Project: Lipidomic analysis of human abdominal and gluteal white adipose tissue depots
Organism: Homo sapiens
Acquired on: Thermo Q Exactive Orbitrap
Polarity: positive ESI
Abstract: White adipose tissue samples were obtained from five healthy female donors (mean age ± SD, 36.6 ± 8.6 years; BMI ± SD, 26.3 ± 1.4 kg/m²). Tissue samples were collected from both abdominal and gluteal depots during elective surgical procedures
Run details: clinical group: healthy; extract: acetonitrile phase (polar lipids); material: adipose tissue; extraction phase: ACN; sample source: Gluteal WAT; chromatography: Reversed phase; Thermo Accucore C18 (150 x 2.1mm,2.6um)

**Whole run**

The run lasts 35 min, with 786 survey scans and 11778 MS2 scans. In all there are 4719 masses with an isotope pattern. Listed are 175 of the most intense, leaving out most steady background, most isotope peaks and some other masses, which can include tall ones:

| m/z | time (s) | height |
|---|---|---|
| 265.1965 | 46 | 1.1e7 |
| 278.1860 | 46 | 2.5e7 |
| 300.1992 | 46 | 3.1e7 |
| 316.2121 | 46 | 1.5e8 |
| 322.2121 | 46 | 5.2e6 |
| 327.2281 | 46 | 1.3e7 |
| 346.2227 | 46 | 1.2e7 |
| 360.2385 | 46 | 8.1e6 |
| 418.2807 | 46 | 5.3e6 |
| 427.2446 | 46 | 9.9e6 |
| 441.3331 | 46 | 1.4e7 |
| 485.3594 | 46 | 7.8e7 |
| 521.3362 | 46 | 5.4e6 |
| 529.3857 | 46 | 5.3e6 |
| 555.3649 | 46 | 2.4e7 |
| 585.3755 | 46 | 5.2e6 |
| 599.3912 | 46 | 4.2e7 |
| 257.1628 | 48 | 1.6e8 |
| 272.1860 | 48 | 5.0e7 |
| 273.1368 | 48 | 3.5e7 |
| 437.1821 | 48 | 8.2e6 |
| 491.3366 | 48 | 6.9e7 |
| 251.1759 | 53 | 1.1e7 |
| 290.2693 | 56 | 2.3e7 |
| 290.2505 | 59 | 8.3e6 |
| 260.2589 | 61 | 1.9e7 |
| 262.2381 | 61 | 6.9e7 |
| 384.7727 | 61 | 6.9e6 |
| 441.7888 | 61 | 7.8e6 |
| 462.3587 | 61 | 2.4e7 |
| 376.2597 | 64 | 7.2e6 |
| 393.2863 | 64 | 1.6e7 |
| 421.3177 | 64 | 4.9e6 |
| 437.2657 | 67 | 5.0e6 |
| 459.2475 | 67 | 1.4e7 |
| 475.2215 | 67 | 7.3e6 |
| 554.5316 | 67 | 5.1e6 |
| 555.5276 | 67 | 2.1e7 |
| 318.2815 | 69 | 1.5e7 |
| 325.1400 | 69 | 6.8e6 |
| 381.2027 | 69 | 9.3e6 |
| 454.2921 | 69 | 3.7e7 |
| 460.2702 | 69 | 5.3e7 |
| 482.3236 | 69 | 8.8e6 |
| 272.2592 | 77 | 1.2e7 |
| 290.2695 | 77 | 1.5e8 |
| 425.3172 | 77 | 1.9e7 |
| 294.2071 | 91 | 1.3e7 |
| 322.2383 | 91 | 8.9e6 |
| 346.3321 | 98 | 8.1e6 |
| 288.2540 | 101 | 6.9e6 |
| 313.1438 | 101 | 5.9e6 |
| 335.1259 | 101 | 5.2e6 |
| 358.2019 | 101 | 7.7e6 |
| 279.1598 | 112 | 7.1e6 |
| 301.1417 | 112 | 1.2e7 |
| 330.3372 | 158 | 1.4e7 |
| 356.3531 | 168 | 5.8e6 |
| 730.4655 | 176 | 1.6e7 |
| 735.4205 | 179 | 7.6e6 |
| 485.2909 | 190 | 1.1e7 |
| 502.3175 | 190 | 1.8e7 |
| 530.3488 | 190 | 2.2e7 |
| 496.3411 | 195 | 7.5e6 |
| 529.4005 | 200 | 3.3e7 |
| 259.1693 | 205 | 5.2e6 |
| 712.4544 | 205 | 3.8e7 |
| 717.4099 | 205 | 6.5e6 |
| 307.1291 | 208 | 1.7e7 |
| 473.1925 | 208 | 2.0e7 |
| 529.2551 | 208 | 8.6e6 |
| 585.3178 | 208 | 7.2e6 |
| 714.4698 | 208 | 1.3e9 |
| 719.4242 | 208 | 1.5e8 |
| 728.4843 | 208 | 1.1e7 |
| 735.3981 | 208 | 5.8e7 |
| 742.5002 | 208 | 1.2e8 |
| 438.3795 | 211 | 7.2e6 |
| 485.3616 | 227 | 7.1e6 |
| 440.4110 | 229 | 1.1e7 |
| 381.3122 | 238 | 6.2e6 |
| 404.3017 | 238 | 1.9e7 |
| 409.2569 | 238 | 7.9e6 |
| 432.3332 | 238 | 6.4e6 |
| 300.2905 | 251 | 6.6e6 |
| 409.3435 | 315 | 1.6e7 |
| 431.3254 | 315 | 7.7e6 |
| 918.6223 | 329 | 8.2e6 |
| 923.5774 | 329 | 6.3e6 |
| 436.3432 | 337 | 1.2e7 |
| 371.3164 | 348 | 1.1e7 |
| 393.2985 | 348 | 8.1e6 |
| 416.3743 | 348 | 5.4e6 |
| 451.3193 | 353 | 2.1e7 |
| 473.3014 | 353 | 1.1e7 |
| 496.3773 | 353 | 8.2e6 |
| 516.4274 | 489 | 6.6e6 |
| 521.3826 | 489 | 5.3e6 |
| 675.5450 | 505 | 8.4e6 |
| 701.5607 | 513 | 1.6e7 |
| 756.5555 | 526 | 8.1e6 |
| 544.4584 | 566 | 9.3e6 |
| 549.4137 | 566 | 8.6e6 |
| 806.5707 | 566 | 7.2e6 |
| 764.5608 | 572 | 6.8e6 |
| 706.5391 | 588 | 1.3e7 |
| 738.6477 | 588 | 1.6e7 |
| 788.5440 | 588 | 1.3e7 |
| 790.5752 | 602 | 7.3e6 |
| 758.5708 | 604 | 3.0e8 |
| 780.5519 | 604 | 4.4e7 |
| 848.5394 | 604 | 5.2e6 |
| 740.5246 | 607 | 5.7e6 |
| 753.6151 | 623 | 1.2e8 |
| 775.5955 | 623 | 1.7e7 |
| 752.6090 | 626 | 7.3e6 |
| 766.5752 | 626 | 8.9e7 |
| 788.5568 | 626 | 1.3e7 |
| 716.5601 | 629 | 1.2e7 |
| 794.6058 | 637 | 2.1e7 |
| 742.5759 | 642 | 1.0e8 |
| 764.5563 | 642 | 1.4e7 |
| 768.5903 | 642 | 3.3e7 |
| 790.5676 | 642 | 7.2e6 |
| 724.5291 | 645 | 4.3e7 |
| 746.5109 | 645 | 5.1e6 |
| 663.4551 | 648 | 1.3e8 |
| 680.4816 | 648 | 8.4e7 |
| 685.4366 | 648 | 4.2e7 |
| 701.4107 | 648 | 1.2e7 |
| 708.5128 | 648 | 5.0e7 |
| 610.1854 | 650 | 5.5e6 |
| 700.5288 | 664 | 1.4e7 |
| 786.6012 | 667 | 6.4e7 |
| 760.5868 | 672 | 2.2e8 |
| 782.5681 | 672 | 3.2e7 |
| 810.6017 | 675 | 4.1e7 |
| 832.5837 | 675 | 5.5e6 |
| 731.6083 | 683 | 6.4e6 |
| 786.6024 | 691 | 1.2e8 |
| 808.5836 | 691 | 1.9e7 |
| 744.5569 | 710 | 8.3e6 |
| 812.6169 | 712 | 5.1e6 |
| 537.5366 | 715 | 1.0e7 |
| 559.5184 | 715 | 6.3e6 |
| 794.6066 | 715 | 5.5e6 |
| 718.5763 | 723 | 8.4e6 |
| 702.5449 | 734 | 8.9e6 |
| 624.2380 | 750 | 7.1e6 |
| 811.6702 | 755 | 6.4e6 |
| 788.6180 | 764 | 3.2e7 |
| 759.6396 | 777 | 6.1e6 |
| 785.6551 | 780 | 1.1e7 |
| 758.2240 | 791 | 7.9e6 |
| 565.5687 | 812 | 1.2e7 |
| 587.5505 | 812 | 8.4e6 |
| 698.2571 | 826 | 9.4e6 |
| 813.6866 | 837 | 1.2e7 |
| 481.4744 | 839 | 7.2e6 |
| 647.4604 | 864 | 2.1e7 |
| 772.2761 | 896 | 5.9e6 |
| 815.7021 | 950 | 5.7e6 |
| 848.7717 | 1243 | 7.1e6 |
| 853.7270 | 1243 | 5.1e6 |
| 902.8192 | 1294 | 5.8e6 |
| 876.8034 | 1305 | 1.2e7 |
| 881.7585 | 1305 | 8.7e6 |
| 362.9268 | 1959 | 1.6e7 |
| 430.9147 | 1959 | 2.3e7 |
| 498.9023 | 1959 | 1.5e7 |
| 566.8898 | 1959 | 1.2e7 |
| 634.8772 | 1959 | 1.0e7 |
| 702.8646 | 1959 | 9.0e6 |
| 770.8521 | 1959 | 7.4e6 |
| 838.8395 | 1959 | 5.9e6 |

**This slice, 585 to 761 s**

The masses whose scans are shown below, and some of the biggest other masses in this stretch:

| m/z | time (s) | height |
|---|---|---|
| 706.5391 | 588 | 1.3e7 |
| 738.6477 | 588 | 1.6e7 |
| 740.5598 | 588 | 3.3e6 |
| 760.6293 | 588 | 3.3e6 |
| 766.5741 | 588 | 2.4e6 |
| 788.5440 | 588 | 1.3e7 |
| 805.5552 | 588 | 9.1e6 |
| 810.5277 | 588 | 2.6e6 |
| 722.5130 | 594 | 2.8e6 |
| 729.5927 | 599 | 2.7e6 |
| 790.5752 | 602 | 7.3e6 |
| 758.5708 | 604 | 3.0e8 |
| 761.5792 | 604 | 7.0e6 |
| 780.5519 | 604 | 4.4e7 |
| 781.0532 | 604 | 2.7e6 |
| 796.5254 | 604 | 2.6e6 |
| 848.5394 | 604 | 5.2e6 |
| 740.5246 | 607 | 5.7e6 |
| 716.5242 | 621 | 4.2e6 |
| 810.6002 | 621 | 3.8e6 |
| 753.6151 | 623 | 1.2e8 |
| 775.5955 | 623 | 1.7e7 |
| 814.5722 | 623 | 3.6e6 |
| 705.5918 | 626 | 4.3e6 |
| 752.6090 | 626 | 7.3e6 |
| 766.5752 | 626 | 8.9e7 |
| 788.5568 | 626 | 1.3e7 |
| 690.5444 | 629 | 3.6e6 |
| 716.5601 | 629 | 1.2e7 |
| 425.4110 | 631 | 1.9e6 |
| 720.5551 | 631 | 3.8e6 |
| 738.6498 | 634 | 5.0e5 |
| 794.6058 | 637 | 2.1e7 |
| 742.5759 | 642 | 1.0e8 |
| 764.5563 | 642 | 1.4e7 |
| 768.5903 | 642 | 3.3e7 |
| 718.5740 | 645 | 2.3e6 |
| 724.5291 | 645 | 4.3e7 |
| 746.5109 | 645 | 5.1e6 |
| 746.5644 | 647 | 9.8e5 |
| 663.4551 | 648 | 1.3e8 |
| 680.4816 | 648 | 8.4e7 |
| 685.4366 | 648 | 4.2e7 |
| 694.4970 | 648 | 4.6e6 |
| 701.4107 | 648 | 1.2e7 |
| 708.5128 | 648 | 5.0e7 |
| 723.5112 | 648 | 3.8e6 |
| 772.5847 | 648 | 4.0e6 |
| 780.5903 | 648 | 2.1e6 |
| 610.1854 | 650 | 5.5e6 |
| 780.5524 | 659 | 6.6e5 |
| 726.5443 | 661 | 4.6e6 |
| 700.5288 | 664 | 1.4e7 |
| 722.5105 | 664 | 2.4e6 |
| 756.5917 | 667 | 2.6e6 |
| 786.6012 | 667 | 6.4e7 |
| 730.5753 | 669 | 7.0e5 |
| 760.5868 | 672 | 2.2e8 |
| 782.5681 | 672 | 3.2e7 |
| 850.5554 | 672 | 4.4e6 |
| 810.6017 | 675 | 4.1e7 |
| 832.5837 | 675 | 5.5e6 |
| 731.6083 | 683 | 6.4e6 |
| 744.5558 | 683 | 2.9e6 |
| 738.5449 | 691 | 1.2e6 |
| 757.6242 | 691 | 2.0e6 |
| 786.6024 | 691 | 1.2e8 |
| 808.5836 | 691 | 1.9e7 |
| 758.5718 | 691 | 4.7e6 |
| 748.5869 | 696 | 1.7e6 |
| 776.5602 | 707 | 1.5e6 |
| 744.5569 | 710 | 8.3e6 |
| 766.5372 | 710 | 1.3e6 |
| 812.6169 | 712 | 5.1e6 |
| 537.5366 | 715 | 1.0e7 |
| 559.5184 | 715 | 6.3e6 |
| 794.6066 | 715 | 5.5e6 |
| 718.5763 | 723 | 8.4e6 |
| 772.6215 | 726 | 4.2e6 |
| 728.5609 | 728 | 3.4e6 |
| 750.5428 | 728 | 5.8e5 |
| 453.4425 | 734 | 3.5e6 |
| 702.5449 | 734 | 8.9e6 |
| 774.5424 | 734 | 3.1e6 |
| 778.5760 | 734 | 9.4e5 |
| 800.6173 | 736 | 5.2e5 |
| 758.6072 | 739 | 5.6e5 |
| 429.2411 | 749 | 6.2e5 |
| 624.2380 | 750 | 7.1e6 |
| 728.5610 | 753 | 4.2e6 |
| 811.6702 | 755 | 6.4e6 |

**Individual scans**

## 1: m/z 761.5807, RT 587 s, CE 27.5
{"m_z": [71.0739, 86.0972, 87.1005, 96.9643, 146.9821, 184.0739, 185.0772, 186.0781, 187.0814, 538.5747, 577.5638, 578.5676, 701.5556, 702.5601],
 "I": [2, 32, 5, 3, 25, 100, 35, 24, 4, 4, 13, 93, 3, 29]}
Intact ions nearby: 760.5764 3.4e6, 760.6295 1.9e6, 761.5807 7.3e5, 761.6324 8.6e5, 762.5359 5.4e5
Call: Tentative composition C41H82N2O8P+. The spectrum may be mixed.
Annotated peaks:
  m/z 184.0739 C5H15NO4P+
  m/z 86.0972 C5H12N+

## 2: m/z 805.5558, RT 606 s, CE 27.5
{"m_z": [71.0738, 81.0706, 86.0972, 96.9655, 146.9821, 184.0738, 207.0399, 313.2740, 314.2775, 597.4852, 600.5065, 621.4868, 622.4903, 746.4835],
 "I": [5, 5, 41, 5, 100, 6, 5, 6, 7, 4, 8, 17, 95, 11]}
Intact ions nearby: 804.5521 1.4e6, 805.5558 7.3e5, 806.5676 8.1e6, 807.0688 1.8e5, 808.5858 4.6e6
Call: Tentatively the lipid PC 36:4 (C44H80NO8P, [M+Na]+). The selected precursor is its M+1 isotope peak. Estimated probability 0.56.

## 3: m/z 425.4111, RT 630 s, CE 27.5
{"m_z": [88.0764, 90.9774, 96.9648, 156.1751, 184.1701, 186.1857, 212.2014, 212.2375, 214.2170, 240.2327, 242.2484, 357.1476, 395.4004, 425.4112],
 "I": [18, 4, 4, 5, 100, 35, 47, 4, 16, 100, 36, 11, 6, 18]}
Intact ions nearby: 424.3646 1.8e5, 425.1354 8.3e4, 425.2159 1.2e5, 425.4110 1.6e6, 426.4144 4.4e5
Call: Tentative composition C26H53N2O2+. Estimated probability 0.51.
Annotated peaks:
  m/z 425.4112 C26H53N2O2+ precursor
  m/z 395.4004 C25H51N2O+ loss of CH2O
  m/z 242.2484 C15H32NO+
  m/z 240.2327 C15H30NO+
  m/z 214.2170 C13H28NO+
  m/z 212.2375 C14H30N+
  m/z 212.2014 C13H26NO+
  m/z 186.1857 C11H24NO+
  m/z 184.1701 C11H22NO+
  m/z 156.1751 C10H22N+
  m/z 88.0764 C4H10NO+

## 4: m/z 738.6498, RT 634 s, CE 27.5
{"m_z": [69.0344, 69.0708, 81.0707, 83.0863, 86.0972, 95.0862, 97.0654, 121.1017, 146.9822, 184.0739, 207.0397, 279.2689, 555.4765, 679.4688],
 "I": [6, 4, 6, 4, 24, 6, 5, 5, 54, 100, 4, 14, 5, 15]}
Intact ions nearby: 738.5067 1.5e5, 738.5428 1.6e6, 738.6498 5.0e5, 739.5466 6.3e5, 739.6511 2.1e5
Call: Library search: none. No confident formula. By mass alone: 121.1017 C9H13+, 95.0862 C7H11+, 86.0972 C5H12N+. The spectrum may be mixed.

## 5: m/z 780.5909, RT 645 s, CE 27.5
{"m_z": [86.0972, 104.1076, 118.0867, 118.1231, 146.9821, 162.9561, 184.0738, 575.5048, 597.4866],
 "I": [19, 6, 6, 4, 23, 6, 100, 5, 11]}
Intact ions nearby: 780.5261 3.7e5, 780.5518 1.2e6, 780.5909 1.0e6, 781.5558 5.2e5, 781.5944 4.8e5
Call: Likely formula C45H82NO7P ([M+H]+, ion C45H83NO7P+). Estimated probability 0.91.
Annotated peaks:
  m/z 597.4866 C32H70O7P+
  m/z 575.5048 C37H67O4+
  m/z 184.0738 C5H15NO4P+
  m/z 118.0867 C5H12NO2+
  m/z 104.1076 C5H14NO+
  m/z 86.0972 C5H12N+

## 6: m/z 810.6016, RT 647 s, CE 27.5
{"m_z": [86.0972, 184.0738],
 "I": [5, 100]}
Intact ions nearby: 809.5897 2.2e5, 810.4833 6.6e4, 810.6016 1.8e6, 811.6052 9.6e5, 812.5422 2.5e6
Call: phosphatidylcholine; PC 38:4; C46H84NO8P; [M+H]+. Only the total of carbons and double bonds is known.
Annotated peaks:
  m/z 184.0738 C5H15NO4P+
  m/z 86.0972 C5H12N+

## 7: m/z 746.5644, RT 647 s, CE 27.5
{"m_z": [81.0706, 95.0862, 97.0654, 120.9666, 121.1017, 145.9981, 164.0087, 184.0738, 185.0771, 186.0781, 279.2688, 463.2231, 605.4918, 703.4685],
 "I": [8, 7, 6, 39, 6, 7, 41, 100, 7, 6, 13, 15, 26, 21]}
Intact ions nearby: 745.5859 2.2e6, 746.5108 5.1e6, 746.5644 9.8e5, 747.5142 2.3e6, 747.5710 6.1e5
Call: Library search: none. No confident formula. By mass alone: 121.1017 C9H13+, 97.0654 C6H9O+, 95.0862 C7H11+, 81.0706 C6H9+. The spectrum may be mixed.

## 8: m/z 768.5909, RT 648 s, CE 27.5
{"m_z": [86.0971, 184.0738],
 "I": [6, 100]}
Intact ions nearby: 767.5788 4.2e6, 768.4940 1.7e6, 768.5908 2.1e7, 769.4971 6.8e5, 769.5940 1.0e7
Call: Lipid: PC O-36:4 (C44H82NO7P, [M+H]+).
Annotated peaks:
  m/z 184.0738 C5H15NO4P+
  m/z 86.0971 C5H12N+

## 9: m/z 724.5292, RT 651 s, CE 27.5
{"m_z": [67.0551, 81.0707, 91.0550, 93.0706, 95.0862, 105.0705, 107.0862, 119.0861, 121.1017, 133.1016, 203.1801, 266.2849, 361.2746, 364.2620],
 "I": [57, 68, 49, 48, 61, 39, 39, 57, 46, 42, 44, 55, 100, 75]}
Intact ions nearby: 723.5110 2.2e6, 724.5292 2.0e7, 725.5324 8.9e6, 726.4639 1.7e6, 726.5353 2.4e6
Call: The ion is C41H75NO7P+. Estimated probability 1.00.
Annotated peaks:
  m/z 364.2620 C18H39NO4P+
  m/z 361.2746 C23H37O3+
  m/z 266.2849 C18H36N+
  m/z 203.1801 C15H23+
  m/z 133.1016 C10H13+
  m/z 121.1017 C9H13+
  m/z 119.0861 C9H11+
  m/z 107.0862 C8H11+
  m/z 105.0705 C8H9+
  m/z 95.0862 C7H11+
  m/z 93.0706 C7H9+
  m/z 91.0550 C7H7+
  m/z 81.0707 C6H9+
  m/z 67.0551 C5H7+

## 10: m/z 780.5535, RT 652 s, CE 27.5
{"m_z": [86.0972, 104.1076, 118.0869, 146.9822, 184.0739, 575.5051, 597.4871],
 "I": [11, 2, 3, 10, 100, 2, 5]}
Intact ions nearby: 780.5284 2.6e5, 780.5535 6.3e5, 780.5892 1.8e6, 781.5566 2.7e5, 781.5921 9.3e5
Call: The ion is C42H80NNaO8P+. Another ion of the same compound would help confirm this. Estimated probability 0.98.
Annotated peaks:
  m/z 146.9822 C2H5NaO4P+
  m/z 86.0972 C5H12N+

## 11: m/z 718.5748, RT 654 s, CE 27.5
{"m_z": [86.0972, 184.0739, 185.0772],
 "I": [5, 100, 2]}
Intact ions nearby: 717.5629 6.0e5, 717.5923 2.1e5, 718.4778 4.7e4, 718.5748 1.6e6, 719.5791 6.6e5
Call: ether phosphatidylcholine; PC O-32:1; C40H80NO7P; [M+H]+. Only the total of carbons and double bonds is known.
Annotated peaks:
  m/z 184.0739 C5H15NO4P+
  m/z 86.0972 C5H12N+

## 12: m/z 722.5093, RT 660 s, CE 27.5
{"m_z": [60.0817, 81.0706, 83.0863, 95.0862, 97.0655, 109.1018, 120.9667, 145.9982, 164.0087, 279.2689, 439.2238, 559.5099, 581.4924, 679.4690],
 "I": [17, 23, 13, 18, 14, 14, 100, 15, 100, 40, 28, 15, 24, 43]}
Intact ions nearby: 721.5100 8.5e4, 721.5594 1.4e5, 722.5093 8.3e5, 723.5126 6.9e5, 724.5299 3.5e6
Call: The ion is C39H74NNaO7P+. Estimated probability 0.92. Likely class: Glycerophospholipids.
Annotated peaks:
  m/z 679.4690 C37H69NaO7P+ loss of C2H5N
  m/z 559.5099 C37H67O3+
  m/z 439.2238 C21H37NaO6P+
  m/z 279.2689 C19H35O+
  m/z 164.0087 C2H8NNaO4P+
  m/z 145.9982 C2H6NNaO3P+
  m/z 109.1018 C8H13+
  m/z 97.0655 C6H9O+
  m/z 95.0862 C7H11+
  m/z 83.0863 C6H11+
  m/z 81.0706 C6H9+
  m/z 60.0817 C3H10N+

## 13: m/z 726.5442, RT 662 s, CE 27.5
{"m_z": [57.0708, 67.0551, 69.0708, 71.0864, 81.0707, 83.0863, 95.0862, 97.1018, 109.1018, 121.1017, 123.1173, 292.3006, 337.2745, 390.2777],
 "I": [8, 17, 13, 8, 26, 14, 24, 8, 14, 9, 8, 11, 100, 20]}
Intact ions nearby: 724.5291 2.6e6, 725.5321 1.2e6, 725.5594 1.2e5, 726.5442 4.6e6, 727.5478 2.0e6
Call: Likely formula C41H76NO7P ([M+H]+, ion C41H77NO7P+). Estimated probability 0.96. Likely class: Glycerophospholipids.
Annotated peaks:
  m/z 390.2777 C20H41NO4P+
  m/z 337.2745 C21H37O3+
  m/z 292.3006 C20H38N+
  m/z 123.1173 C9H15+
  m/z 121.1017 C9H13+
  m/z 109.1018 C8H13+
  m/z 97.1018 C7H13+
  m/z 95.0862 C7H11+
  m/z 83.0863 C6H11+
  m/z 81.0707 C6H9+
  m/z 71.0864 C5H11+
  m/z 69.0708 C5H9+
  m/z 67.0551 C5H7+
  m/z 57.0708 C4H9+

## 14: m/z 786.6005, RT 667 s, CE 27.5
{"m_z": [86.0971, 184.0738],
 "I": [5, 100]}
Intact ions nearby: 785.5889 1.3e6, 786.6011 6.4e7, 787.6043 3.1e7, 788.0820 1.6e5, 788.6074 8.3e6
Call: The ion is C44H85NO8P+. Estimated probability 1.00.
Annotated peaks:
  m/z 184.0738 C5H15NO4P+
  m/z 86.0971 C5H12N+

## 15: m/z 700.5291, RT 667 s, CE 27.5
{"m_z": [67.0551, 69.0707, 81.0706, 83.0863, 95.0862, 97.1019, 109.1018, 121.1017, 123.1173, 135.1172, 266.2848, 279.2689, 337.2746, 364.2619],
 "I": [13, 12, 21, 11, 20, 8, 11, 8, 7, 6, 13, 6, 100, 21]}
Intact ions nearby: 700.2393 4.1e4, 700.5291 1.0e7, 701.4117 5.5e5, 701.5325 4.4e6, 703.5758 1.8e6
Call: The ion is C39H75NO7P+. Estimated probability 1.00. Likely class: Glycerophospholipids.
Annotated peaks:
  m/z 364.2619 C18H39NO4P+
  m/z 337.2746 C21H37O3+
  m/z 279.2689 C19H35O+
  m/z 266.2848 C18H36N+
  m/z 135.1172 C10H15+
  m/z 123.1173 C9H15+
  m/z 121.1017 C9H13+
  m/z 109.1018 C8H13+
  m/z 97.1019 C7H13+
  m/z 95.0862 C7H11+
  m/z 83.0863 C6H11+
  m/z 81.0706 C6H9+
  m/z 69.0707 C5H9+
  m/z 67.0551 C5H7+

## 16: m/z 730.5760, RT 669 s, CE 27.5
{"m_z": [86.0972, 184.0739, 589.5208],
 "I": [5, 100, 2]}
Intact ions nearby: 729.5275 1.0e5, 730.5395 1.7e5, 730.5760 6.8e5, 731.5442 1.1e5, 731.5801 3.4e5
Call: The ion is C41H81NO7P+. Estimated probability 1.00.
Annotated peaks:
  m/z 184.0739 C5H15NO4P+
  m/z 86.0972 C5H12N+

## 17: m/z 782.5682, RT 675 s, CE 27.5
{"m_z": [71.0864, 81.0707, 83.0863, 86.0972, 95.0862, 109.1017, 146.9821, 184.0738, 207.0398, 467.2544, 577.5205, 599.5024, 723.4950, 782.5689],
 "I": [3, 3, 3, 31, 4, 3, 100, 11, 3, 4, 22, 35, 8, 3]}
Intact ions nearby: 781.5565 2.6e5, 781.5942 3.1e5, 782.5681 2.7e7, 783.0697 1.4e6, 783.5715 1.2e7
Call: The ion is C42H82NNaO8P+. Estimated probability 1.00.
Annotated peaks:
  m/z 782.5689 C42H82NNaO8P+ precursor
  m/z 723.4950 C39H73NaO8P+ loss of C3H9N
  m/z 599.5024 C37H68NaO4+
  m/z 577.5205 C37H69O4+
  m/z 146.9821 C2H5NaO4P+
  m/z 95.0862 C7H11+
  m/z 86.0972 C5H12N+

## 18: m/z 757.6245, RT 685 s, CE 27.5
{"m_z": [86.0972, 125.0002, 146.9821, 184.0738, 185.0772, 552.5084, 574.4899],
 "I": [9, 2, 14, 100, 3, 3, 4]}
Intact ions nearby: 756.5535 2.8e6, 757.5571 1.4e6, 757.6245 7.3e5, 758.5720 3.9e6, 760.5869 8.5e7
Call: [M+H]+ of SM 38:2;O2, C43H85N2O6P. Estimated probability 0.95.
Annotated peaks:
  m/z 184.0738 C5H15NO4P+
  m/z 86.0972 C5H12N+

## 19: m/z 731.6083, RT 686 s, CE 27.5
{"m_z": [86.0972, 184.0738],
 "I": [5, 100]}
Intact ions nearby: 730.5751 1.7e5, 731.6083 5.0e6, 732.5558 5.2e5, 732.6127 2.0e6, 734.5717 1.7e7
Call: Fragments are those of a sphingomyelin. Mass fits SM 36:1;O2, C41H83N2O6P, as [M+H]+.
Annotated peaks:
  m/z 184.0738 C5H15NO4P+
  m/z 86.0972 C5H12N+

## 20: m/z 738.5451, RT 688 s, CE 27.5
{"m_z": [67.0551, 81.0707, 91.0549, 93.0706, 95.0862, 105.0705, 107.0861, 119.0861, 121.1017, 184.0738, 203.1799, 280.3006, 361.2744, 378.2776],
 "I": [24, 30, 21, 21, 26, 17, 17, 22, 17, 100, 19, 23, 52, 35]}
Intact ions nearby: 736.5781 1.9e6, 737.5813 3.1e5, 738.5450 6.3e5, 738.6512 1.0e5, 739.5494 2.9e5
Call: The ion is C42H77NO7P+. Estimated probability 0.98.
Annotated peaks:
  m/z 378.2776 C19H41NO4P+
  m/z 361.2744 C23H37O3+
  m/z 280.3006 C19H38N+
  m/z 203.1799 C15H23+
  m/z 184.0738 C5H15NO4P+
  m/z 121.1017 C9H13+
  m/z 119.0861 C9H11+
  m/z 107.0861 C8H11+
  m/z 105.0705 C8H9+
  m/z 95.0862 C7H11+
  m/z 93.0706 C7H9+
  m/z 91.0549 C7H7+
  m/z 81.0707 C6H9+
  m/z 67.0551 C5H7+

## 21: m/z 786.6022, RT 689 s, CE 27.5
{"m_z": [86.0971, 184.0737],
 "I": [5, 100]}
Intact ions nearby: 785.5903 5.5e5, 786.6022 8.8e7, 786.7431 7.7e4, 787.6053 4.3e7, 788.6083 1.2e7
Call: The ion is C44H85NO8P+. Estimated probability 1.00.
Annotated peaks:
  m/z 184.0737 C5H15NO4P+
  m/z 86.0971 C5H12N+

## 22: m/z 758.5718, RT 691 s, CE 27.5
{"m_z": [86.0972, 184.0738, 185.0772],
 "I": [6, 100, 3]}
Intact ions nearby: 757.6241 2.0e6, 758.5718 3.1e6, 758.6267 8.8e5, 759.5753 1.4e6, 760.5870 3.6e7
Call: Fragments are those of a phosphatidylcholine. Mass fits PC 34:2, C42H80NO8P, as [M+H]+.
Annotated peaks:
  m/z 184.0738 C5H15NO4P+
  m/z 86.0972 C5H12N+

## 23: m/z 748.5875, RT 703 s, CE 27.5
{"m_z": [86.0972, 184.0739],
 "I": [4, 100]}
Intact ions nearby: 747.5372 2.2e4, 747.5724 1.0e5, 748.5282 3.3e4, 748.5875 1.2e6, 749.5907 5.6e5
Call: Likely formula C41H82NO8P ([M+H]+, ion C41H83NO8P+). Estimated probability 0.99.
Annotated peaks:
  m/z 184.0739 C5H15NO4P+
  m/z 86.0972 C5H12N+

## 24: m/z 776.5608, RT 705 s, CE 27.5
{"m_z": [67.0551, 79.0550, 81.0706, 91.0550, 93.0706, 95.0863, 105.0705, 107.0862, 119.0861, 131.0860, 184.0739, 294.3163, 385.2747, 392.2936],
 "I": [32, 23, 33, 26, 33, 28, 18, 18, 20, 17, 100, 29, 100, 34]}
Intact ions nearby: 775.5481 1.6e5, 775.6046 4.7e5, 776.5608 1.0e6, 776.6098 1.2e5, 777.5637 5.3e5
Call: The ion is C45H79NO7P+. Estimated probability 1.00. Likely class: Glycerophospholipids.
Annotated peaks:
  m/z 392.2936 C20H43NO4P+
  m/z 385.2747 C25H37O3+
  m/z 294.3163 C20H40N+
  m/z 184.0739 C5H15NO4P+
  m/z 131.0860 C10H11+
  m/z 119.0861 C9H11+
  m/z 107.0862 C8H11+
  m/z 105.0705 C8H9+
  m/z 95.0863 C7H11+
  m/z 93.0706 C7H9+
  m/z 91.0550 C7H7+
  m/z 81.0706 C6H9+
  m/z 79.0550 C6H7+
  m/z 67.0551 C5H7+

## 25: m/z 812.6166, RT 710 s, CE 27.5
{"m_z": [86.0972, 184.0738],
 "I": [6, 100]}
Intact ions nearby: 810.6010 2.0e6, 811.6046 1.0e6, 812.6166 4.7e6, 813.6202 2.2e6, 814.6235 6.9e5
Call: [M+H]+ of PC 38:3, C46H86NO8P. Estimated probability 0.97.
Annotated peaks:
  m/z 184.0738 C5H15NO4P+
  m/z 86.0972 C5H12N+

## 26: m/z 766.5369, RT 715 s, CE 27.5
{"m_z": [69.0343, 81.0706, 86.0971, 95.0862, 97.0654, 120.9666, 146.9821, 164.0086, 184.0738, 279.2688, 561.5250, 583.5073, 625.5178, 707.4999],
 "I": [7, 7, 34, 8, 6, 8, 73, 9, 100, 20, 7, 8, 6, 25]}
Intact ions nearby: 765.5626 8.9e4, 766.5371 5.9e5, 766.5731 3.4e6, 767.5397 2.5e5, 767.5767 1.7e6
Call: The ion is C41H78NNaO8P+. Another ion of the same compound would help confirm this. Estimated probability 0.96.
Annotated peaks:
  m/z 707.4999 C39H73NaO7P+ loss of C2H5NO
  m/z 625.5178 C39H70NaO4+
  m/z 583.5073 C37H68NaO3+
  m/z 279.2688 C19H35O+
  m/z 164.0086 C2H8NNaO4P+
  m/z 146.9821 C2H5NaO4P+
  m/z 97.0654 C6H9O+
  m/z 95.0862 C7H11+
  m/z 86.0971 C5H12N+
  m/z 81.0706 C6H9+
  m/z 69.0343 C4H5O+

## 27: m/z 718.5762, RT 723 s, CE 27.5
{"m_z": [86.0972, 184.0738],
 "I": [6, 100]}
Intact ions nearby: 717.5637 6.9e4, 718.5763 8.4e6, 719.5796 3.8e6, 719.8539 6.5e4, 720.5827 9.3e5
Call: Likely formula C40H80NO7P ([M+H]+, ion C40H81NO7P+). Estimated probability 0.96. Likely class: Glycerophospholipids.
Annotated peaks:
  m/z 184.0738 C5H15NO4P+
  m/z 86.0972 C5H12N+

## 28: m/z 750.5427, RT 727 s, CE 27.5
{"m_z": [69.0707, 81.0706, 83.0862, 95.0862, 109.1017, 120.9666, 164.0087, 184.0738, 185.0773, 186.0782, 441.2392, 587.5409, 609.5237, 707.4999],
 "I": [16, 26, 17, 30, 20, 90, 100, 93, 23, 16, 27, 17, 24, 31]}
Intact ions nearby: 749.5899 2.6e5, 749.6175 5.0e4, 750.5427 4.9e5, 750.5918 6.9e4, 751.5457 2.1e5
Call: The ion is C41H78NNaO7P+. Estimated probability 0.94. Likely class: Glycerophospholipids.
Annotated peaks:
  m/z 707.4999 C39H73NaO7P+ loss of C2H5N
  m/z 441.2392 C21H39NaO6P+
  m/z 164.0087 C2H8NNaO4P+
  m/z 109.1017 C8H13+
  m/z 95.0862 C7H11+
  m/z 83.0862 C6H11+
  m/z 81.0706 C6H9+
  m/z 69.0707 C5H9+

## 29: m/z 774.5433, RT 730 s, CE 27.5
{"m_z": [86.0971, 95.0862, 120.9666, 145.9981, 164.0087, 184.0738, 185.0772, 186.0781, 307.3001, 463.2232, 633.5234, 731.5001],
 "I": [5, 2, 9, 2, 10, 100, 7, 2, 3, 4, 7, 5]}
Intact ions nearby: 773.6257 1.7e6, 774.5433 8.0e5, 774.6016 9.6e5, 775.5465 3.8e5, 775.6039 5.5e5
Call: The ion is C43H78NNaO7P+. Another ion of the same compound would help confirm this. Estimated probability 0.96.
Annotated peaks:
  m/z 731.5001 C41H73NaO7P+ loss of C2H5N
  m/z 633.5234 C41H70NaO3+
  m/z 164.0087 C2H8NNaO4P+
  m/z 86.0971 C5H12N+

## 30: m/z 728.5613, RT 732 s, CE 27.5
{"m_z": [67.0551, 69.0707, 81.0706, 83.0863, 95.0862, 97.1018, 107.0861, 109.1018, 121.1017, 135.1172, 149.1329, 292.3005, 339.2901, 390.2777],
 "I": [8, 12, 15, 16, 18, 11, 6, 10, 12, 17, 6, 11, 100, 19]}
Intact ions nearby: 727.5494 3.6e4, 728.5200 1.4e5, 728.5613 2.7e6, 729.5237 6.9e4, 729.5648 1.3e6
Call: The ion is C41H79NO7P+. Estimated probability 1.00. Likely class: Glycerophospholipids.
Annotated peaks:
  m/z 390.2777 C20H41NO4P+
  m/z 339.2901 C21H39O3+
  m/z 292.3005 C20H38N+
  m/z 149.1329 C11H17+
  m/z 135.1172 C10H15+
  m/z 121.1017 C9H13+
  m/z 109.1018 C8H13+
  m/z 107.0861 C8H11+
  m/z 97.1018 C7H13+
  m/z 95.0862 C7H11+
  m/z 83.0863 C6H11+
  m/z 81.0706 C6H9+
  m/z 69.0707 C5H9+
  m/z 67.0551 C5H7+

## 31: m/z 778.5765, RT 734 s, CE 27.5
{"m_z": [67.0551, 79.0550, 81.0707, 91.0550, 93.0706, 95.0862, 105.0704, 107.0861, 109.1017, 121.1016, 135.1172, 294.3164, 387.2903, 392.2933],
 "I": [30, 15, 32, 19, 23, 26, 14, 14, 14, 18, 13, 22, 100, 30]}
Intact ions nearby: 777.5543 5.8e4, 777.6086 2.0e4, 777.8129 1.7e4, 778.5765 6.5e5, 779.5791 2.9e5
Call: The ion is C45H81NO7P+. Estimated probability 1.00.
Annotated peaks:
  m/z 392.2933 C20H43NO4P+
  m/z 387.2903 C25H39O3+
  m/z 294.3164 C20H40N+
  m/z 135.1172 C10H15+
  m/z 121.1016 C9H13+
  m/z 109.1017 C8H13+
  m/z 107.0861 C8H11+
  m/z 105.0704 C8H9+
  m/z 95.0862 C7H11+
  m/z 93.0706 C7H9+
  m/z 91.0550 C7H7+
  m/z 81.0707 C6H9+
  m/z 79.0550 C6H7+
  m/z 67.0551 C5H7+

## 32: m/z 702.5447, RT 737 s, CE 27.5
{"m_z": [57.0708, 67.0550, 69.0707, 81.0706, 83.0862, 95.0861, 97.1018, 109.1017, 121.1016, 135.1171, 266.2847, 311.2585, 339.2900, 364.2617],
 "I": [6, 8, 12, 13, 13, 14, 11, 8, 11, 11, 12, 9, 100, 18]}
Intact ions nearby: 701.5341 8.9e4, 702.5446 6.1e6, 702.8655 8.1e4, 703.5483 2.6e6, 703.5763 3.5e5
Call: The ion is C39H77NO7P+. Estimated probability 0.99.
Annotated peaks:
  m/z 364.2617 C18H39NO4P+
  m/z 339.2900 C21H39O3+
  m/z 311.2585 C19H35O3+
  m/z 266.2847 C18H36N+
  m/z 135.1171 C10H15+
  m/z 121.1016 C9H13+
  m/z 109.1017 C8H13+
  m/z 97.1018 C7H13+
  m/z 95.0861 C7H11+
  m/z 83.0862 C6H11+
  m/z 81.0706 C6H9+
  m/z 69.0707 C5H9+
  m/z 67.0550 C5H7+
  m/z 57.0708 C4H9+

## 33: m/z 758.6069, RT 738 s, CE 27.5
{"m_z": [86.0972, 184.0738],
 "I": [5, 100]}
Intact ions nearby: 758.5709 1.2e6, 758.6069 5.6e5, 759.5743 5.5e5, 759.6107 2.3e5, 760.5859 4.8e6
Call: Likely formula C43H84NO7P ([M+H]+, ion C43H85NO7P+). Estimated probability 0.97. Likely class: Glycerophospholipids.
Annotated peaks:
  m/z 184.0738 C5H15NO4P+
  m/z 86.0972 C5H12N+

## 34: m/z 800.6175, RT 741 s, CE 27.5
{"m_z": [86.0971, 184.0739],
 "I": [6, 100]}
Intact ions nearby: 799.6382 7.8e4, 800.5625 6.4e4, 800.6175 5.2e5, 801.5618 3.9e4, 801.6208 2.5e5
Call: Likely formula C45H86NO8P ([M+H]+, ion C45H87NO8P+). Estimated probability 0.98.
Annotated peaks:
  m/z 184.0739 C5H15NO4P+
  m/z 86.0971 C5H12N+

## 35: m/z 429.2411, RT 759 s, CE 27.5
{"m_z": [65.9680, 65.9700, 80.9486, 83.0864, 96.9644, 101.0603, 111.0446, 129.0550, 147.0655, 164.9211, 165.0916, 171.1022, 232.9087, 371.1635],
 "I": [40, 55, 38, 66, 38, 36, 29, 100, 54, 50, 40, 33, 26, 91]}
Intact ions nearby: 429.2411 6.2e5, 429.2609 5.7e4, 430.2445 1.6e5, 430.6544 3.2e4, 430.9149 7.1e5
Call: Reads as magnesium adduct ion (MgC14H37N4O9+). Estimated probability 0.59.

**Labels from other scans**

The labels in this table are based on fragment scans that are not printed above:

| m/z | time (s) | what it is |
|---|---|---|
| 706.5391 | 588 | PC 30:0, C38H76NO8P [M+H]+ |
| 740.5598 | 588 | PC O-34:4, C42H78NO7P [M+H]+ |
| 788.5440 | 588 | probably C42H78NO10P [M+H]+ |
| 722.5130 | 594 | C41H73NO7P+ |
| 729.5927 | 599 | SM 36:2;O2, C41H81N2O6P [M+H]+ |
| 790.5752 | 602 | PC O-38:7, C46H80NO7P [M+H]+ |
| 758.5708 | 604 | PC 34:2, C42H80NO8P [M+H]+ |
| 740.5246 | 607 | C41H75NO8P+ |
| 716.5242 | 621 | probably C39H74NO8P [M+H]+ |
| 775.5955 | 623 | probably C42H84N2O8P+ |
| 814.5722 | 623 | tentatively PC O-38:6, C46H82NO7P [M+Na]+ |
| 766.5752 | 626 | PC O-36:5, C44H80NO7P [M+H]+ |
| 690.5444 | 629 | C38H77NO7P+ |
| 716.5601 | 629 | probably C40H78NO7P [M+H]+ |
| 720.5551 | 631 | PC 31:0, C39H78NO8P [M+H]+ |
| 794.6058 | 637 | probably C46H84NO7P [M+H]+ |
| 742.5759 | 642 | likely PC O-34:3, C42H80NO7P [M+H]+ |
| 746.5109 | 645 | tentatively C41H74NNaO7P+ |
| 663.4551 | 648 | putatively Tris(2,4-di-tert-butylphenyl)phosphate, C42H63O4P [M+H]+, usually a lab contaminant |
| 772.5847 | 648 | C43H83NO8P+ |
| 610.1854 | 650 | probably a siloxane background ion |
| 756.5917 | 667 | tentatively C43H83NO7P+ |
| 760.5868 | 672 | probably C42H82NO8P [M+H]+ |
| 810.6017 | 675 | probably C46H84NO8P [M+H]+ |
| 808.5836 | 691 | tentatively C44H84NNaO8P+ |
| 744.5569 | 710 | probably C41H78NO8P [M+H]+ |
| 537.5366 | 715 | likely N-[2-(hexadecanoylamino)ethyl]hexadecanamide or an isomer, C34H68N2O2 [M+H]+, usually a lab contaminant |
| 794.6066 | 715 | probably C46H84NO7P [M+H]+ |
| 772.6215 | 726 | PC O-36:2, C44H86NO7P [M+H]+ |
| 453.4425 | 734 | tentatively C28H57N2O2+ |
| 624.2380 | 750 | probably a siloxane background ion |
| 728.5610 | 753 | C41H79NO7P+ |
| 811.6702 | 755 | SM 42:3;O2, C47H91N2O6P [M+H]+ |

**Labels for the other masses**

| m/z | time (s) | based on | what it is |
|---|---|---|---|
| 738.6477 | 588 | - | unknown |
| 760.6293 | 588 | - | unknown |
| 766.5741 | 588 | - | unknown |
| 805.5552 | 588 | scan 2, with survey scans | probably an isotope peak of 804.5519 |
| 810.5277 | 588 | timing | probably [M+Na]+ of the molecule that gives 788.5440 (C42H78NO10P) |
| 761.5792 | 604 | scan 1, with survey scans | probably an isotope peak of 758.5708, and not the ion that its scan alone suggests |
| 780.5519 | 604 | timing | probably [M+Na]+ of the molecule that gives 758.5708 (PC 34:2) |
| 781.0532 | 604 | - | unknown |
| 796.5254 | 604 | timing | probably [M+K]+ of the molecule that gives 758.5708 (PC 34:2) |
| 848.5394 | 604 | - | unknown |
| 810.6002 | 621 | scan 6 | PC 38:4, C46H84NO8P [M+H]+ |
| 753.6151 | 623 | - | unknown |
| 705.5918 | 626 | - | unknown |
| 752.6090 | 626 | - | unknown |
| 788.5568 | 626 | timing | probably [M+Na]+ of the molecule that gives 766.5752 (PC O-36:5) |
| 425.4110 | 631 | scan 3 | tentatively C26H53N2O2+ |
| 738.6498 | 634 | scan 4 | unknown |
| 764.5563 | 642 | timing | probably [M+Na]+ of the molecule that gives 742.5759 (likely PC O-34:3) |
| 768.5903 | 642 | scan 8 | PC O-36:4, C44H82NO7P [M+H]+ |
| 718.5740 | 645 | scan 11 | PC O-32:1, C40H80NO7P [M+H]+ |
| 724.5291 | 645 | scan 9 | C41H75NO7P+ |
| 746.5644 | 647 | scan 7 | unknown |
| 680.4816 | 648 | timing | probably [M+NH4]+ of the molecule that gives 663.4551 (putatively Tris(2,4-di-tert-butylphenyl)phosphate), usually a lab contaminant |
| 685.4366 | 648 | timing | probably [M+Na]+ of the molecule that gives 663.4551 (putatively Tris(2,4-di-tert-butylphenyl)phosphate), usually a lab contaminant |
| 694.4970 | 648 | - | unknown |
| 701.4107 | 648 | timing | probably [M+K]+ of the molecule that gives 663.4551 (putatively Tris(2,4-di-tert-butylphenyl)phosphate), usually a lab contaminant |
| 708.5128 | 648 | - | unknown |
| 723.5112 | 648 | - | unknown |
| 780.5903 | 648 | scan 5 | probably C45H82NO7P [M+H]+ |
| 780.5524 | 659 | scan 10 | probably C42H80NNaO8P+ |
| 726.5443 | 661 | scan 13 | probably C41H76NO7P [M+H]+ |
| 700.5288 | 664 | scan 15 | C39H75NO7P+ |
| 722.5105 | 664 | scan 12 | C39H74NNaO7P+ |
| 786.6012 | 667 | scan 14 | C44H85NO8P+ |
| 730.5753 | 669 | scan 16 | C41H81NO7P+ |
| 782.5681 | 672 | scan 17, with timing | probably [M+Na]+ of the molecule that gives 760.5868 (C42H82NO8P) |
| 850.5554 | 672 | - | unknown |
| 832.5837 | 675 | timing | probably [M+Na]+ of the molecule that gives 810.6017 (C46H84NO8P) |
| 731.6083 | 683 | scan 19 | SM 36:1;O2, C41H83N2O6P [M+H]+ |
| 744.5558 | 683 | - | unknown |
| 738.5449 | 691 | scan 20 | C42H77NO7P+ |
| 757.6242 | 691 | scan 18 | SM 38:2;O2, C43H85N2O6P [M+H]+ |
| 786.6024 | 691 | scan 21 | C44H85NO8P+ |
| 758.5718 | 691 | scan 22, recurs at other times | PC 34:2, C42H80NO8P [M+H]+ (perhaps background, or a peak's tail) |
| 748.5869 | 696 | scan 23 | probably C41H82NO8P [M+H]+ |
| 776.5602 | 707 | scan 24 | C45H79NO7P+ |
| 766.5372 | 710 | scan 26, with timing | probably [M+Na]+ of the molecule that gives 744.5569 (C41H78NO8P) |
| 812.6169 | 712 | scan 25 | PC 38:3, C46H86NO8P [M+H]+ |
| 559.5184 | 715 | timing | probably [M+Na]+ of the molecule that gives 537.5366 (likely N-[2-(hexadecanoylamino)ethyl]hexadecanamide or an isomer), usually a lab contaminant |
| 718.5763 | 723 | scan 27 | probably C40H80NO7P [M+H]+ |
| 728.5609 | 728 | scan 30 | C41H79NO7P+ |
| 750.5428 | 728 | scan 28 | C41H78NNaO7P+ |
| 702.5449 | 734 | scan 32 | C39H77NO7P+ |
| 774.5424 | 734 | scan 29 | probably C43H78NNaO7P+ |
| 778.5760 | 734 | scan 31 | C45H81NO7P+ |
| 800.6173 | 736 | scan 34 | probably C45H86NO8P [M+H]+ |
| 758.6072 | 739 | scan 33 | probably C43H84NO7P [M+H]+ |
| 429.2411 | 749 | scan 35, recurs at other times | probably a magnesium adduct ion (perhaps background, or a peak's tail) |

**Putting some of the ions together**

- At 588 s, 2 masses probably come from one molecule, C42H78NO10P: 788.5440 [M+H]+ and 810.5277 [M+Na]+.
- At 604 s, 3 masses probably come from one molecule, PC 34:2 (C42H80NO8P): 758.5708 [M+H]+, 780.5519 [M+Na]+ and 796.5254 [M+K]+.
- At 626 s, 2 masses probably come from one molecule, PC O-36:5 (C44H80NO7P): 766.5752 [M+H]+ and 788.5568 [M+Na]+.
- At 642 s, 2 masses probably come from one molecule, likely PC O-34:3 (C42H80NO7P): 742.5759 [M+H]+ and 764.5563 [M+Na]+.
- At 648 s, 4 masses probably come from one molecule, putatively Tris(2,4-di-tert-butylphenyl)phosphate (C42H63O4P), usually a lab contaminant: 663.4551 [M+H]+, 685.4366 [M+Na]+, 680.4816 [M+NH4]+ and 701.4107 [M+K]+.
- At 672 s, 2 masses probably come from one molecule, C42H82NO8P: 760.5868 [M+H]+ and 782.5681 [M+Na]+.
- At 675 s, 2 masses probably come from one molecule, C46H84NO8P: 810.6017 [M+H]+ and 832.5837 [M+Na]+.
- At 710 s, 2 masses probably come from one molecule, C41H78NO8P: 744.5569 [M+H]+ and 766.5372 [M+Na]+.
- At 715 s, 2 masses probably come from one molecule, likely N-[2-(hexadecanoylamino)ethyl]hexadecanamide or an isomer (C34H68N2O2), usually a lab contaminant: 537.5366 [M+H]+ and 559.5184 [M+Na]+.